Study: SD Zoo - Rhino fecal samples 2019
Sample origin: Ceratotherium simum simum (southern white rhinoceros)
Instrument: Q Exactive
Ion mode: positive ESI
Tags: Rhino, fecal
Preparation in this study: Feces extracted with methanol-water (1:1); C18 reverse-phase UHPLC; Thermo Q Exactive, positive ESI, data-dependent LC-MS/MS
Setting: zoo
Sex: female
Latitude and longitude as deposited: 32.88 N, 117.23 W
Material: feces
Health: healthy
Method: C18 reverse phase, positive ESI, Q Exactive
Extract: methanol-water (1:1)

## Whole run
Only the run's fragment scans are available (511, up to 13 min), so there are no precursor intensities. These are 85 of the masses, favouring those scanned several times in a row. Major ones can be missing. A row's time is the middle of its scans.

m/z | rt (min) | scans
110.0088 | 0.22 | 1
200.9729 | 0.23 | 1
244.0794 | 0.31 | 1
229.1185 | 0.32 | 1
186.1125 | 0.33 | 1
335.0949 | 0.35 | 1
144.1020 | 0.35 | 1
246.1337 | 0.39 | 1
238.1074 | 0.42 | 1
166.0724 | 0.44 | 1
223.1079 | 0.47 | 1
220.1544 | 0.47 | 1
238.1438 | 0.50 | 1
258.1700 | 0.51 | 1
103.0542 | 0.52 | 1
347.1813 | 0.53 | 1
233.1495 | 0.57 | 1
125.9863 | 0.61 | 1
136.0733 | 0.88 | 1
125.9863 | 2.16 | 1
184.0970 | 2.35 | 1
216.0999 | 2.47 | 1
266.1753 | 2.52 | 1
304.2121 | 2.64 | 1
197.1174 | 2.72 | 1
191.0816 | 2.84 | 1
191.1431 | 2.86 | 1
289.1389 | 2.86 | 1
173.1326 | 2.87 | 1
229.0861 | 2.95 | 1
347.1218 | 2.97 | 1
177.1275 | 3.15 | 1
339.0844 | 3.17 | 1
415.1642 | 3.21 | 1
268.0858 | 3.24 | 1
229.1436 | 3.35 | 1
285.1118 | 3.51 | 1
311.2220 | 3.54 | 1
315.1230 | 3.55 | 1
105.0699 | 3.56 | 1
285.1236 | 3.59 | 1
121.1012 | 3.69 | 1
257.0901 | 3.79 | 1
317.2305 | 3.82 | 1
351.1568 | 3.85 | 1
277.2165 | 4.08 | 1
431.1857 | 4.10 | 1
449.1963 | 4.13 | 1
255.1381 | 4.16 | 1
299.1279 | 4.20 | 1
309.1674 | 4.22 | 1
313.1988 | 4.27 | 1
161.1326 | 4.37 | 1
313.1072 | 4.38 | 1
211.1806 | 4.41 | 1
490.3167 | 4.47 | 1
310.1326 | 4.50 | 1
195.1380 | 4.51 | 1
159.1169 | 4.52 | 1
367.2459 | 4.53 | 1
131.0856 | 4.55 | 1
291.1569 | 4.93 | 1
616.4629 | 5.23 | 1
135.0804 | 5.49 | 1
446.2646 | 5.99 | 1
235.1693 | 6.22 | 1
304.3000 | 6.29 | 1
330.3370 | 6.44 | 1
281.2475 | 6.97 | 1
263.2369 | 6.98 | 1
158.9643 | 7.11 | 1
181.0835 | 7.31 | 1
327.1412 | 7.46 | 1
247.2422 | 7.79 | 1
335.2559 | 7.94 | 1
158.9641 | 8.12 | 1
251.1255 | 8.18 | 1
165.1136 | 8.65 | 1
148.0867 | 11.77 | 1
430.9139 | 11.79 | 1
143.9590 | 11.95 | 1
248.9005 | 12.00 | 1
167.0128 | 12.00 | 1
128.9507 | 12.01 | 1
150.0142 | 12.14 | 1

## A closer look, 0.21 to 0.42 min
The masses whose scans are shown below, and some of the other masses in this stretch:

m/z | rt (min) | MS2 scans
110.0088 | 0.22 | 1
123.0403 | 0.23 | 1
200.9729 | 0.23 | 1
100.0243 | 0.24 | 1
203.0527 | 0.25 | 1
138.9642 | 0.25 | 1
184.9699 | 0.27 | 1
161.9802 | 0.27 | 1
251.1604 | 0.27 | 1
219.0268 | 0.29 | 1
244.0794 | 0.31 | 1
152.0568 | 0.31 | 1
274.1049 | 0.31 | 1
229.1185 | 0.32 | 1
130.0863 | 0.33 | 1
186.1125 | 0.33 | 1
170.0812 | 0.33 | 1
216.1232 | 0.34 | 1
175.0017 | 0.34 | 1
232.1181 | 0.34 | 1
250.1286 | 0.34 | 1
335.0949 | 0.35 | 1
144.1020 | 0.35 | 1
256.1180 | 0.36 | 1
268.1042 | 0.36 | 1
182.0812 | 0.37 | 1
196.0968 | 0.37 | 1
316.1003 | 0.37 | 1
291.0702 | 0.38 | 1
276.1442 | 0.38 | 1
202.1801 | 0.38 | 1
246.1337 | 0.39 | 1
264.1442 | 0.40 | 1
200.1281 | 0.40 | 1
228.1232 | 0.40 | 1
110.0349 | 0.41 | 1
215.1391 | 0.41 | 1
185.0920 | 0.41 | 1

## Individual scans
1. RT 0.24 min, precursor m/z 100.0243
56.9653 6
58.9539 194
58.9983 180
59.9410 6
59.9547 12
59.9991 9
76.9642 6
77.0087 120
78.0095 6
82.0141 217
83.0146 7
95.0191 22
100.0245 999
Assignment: Likely magnesium adduct ion: MgC2H6NO2+. (p = 0.74)

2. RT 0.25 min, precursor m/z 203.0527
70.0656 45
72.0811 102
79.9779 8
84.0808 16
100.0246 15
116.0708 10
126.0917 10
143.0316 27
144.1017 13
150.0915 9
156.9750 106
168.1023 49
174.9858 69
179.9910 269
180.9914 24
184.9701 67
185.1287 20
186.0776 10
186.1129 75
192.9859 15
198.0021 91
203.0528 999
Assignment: Precursor loses C2H4O2 to 143.0316.

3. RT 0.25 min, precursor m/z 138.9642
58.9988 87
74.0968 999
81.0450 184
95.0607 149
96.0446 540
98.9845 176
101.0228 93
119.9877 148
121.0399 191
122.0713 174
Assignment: Unassigned.

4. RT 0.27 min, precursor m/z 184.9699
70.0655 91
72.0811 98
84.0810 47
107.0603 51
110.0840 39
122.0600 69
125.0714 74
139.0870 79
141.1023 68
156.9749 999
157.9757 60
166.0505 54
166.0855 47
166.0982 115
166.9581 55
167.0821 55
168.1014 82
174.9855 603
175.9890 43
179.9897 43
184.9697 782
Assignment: Likely inorganic or metal-containing ion. This scan alone may not settle the call. (p = 0.78)

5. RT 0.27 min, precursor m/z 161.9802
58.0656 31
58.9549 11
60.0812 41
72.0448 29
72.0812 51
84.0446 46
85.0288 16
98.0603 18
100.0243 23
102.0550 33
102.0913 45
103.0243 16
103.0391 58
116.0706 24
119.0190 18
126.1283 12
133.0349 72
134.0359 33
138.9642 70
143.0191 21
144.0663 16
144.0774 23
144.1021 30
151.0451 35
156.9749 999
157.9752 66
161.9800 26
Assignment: Unassigned.

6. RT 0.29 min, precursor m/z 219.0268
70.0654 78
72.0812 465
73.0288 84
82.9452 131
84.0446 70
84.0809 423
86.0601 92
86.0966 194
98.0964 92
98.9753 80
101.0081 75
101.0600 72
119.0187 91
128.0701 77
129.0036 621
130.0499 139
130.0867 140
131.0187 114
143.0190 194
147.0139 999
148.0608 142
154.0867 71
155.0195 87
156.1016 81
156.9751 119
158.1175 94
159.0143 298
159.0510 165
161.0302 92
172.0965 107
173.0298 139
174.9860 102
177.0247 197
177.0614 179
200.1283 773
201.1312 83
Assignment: Low-mass fragments fit 130.0499 C5H8NO3+, 86.0601 C4H8NO+, 84.0446 C4H6NO+, 73.0288 C3H5O2+, 70.0654 C4H8N+.

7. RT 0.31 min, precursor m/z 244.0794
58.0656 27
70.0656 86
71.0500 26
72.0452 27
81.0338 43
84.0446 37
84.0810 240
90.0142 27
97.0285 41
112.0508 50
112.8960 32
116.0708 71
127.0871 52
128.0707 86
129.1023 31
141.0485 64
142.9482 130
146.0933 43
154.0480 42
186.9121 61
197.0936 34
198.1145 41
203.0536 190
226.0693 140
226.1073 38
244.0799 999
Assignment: C8H15NNaO6+; most likely C8H15NO6 as [M+Na]+. No structure assigned. This scan alone may not settle the call. (p = 0.76)

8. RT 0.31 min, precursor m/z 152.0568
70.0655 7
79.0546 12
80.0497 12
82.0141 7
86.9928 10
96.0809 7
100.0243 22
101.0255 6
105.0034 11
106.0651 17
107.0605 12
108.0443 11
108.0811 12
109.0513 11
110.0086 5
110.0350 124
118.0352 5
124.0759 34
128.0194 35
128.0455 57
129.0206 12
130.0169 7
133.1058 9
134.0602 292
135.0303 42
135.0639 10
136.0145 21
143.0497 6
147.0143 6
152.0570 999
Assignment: The ion is C5H6N5O+.

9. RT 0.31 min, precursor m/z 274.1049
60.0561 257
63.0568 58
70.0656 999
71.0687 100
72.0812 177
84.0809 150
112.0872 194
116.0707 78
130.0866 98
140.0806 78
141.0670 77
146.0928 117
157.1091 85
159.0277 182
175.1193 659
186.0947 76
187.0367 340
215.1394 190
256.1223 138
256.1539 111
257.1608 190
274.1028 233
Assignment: Low-mass fragments fit 146.0928 C5H12N3O2+, 112.0872 C5H10N3+, 84.0809 C5H10N+, 72.0812 C4H10N+, 70.0656 C4H8N+. Commonly read as 84.0809 (lysine or pipecolate immonium), 70.0656 (proline immonium), though other structures fit.

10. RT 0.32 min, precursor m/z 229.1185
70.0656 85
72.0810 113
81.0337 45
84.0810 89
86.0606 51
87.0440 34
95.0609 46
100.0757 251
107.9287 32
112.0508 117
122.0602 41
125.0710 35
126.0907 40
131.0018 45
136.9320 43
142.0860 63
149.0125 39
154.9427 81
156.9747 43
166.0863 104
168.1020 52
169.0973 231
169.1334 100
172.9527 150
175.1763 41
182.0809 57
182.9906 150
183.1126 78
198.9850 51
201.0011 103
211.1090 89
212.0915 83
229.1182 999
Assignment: Best ion formula, uncertain: C10H17N2O4+. (p = 0.85)

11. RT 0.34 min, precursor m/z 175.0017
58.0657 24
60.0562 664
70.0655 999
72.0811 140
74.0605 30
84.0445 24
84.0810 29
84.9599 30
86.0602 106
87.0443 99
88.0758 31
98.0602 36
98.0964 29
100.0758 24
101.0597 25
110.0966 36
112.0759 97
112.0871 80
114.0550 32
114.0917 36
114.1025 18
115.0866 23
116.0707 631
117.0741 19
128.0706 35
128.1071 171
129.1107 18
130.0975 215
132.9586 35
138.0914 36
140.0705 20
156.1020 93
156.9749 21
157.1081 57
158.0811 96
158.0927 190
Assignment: No annotation.

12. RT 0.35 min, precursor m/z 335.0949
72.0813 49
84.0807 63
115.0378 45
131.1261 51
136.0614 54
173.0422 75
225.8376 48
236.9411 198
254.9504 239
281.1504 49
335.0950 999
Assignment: Precursor loses C6H10O5 to 173.0422. Low-mass fragments fit 84.0807 C5H10N+, 72.0813 C4H10N+. Commonly read as 84.0807 (lysine or pipecolate immonium), though other structures fit.

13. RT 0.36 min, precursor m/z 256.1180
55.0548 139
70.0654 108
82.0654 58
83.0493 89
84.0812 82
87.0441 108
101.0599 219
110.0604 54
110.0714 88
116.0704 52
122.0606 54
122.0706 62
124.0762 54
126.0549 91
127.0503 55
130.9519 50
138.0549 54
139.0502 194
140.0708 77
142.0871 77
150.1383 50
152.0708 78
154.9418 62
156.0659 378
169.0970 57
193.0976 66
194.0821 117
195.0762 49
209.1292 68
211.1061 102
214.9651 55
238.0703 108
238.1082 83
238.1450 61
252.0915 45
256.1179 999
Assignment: C12H18NO5+; most likely C12H17NO5 as [M+H]+. No structure assigned. (p = 0.78)

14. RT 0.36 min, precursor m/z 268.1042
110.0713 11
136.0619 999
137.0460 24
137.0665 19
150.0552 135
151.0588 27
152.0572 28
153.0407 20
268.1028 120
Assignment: [M+H]+ of C10H13N5O4, probably Adenosine, Nc1ncnc2c1ncn2C1OC(CO)C(O)C1O. (p = 0.76). Likely class: Purine nucleosides.
Possible structures for C10H13N5O4 [M+H]+ (probability): 76% Adenosine, Nc1ncnc2c1ncn2C1OC(CO)C(O)C1O; 24% other

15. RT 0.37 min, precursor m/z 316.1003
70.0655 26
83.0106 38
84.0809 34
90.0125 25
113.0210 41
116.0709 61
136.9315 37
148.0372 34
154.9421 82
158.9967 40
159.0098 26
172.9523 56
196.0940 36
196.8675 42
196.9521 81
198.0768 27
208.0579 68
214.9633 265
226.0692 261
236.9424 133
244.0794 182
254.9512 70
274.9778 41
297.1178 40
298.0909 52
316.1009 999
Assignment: The ion is C11H19NNaO8+.

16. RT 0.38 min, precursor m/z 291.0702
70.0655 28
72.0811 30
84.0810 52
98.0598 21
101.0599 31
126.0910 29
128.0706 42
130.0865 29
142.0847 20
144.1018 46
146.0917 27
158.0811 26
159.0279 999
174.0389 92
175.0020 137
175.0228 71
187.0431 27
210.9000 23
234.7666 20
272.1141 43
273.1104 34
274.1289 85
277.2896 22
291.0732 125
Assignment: [M+Na]+ of C10H12N4O5, probably Inosine, O=c1nc[nH]c2c1ncn2C1OC(CO)C(O)C1O. (p = 0.78). Likely class: Purine nucleosides.
Possible structures for C10H12N4O5 [M+Na]+ (probability): 78% Inosine, O=c1nc[nH]c2c1ncn2C1OC(CO)C(O)C1O; 22% other

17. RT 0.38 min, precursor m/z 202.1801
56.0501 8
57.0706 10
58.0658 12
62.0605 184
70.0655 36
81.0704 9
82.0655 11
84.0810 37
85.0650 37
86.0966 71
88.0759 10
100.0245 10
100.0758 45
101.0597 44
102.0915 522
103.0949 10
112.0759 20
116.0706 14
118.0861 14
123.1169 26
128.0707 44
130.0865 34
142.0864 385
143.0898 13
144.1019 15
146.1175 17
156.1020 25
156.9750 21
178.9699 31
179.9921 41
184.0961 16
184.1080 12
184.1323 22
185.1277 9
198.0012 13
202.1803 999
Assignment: [M+H]+ of C11H23NO2; a weak lead is 4-Hydroxy-1-(2-hydroxyethyl)-2,2,6,6-tetramethylpiperidine, CC1(C)CC(O)CC(C)(C)N1CCO or something close to it. (p = 0.69).
Possible structures for C11H23NO2 [M+H]+ (probability): 43% 4-Hydroxy-1-(2-hydroxyethyl)-2,2,6,6-tetramethylpiperidine, CC1(C)CC(O)CC(C)(C)N1CCO; 7% 1-(2-hydroxyethyl)-2,2,5,5-tetramethylpiperidin-4-ol, CC1(C)CN(CCO)C(C)(C)CC1O; 3% 2,2-diethyl-1-hydroxy-6,6-dimethylpiperidin-4-ol, CCC1(CC)CC(O)CC(C)(C)N1O; 3% 1-hydroxy-2,2,6-trimethyl-6-propylpiperidin-4-ol, CCCC1(C)CC(O)CC(C)(C)N1O; 44% other

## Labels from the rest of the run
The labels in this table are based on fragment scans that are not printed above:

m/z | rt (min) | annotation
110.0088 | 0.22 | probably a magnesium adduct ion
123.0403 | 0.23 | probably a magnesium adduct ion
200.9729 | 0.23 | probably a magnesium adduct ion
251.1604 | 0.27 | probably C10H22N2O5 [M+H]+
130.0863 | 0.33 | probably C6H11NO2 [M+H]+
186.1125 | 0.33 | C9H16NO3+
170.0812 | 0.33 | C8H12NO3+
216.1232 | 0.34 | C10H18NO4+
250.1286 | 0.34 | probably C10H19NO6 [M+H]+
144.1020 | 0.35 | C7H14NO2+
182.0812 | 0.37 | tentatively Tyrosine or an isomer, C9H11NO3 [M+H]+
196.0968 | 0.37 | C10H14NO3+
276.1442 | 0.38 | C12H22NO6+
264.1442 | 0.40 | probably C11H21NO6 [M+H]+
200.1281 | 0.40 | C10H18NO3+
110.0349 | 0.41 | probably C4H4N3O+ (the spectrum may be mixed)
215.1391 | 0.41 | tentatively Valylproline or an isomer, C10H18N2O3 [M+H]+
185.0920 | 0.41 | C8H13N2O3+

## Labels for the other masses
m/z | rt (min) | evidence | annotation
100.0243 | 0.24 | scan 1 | probably a magnesium adduct ion
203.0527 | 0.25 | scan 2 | unknown
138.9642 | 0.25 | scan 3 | unknown
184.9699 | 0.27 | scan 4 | probably an inorganic or metal-containing ion
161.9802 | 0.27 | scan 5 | unknown
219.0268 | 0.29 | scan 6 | unknown
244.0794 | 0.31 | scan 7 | probably C8H15NO6 [M+Na]+
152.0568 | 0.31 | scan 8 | probably C5H6N5O+
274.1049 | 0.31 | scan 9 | unknown
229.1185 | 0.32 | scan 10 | tentatively C10H17N2O4+
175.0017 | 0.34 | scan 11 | unknown
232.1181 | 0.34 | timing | probably [M+H-H2O]+ of the molecule that gives 250.1286 (C10H19NO6)
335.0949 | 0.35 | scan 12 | unknown
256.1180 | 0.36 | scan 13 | probably C12H17NO5 [M+H]+
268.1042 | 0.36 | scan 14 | likely Adenosine, C10H13N5O4 [M+H]+
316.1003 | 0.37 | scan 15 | probably C11H19NNaO8+
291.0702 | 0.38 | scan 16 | likely Inosine, C10H12N4O5 [M+Na]+
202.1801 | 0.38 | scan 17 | tentatively 4-Hydroxy-1-(2-hydroxyethyl)-2,2,6,6-tetramethylpiperidine or an isomer, C11H23NO2 [M+H]+, usually a lab contaminant
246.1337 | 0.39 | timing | probably [M+H-H2O]+ of the molecule that gives 264.1442 (C11H21NO6)
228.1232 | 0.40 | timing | probably [M+H-2H2O]+ of the molecule that gives 264.1442 (C11H21NO6)

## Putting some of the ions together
- At 0.34 min, 2 masses probably come from one molecule, C10H19NO6: 250.1286 [M+H]+ and 232.1181 [M+H-H2O]+.
- At 0.40 min, 3 masses probably come from one molecule, C11H21NO6: 264.1442 [M+H]+, 246.1337 [M+H-H2O]+ and 228.1232 [M+H-2H2O]+.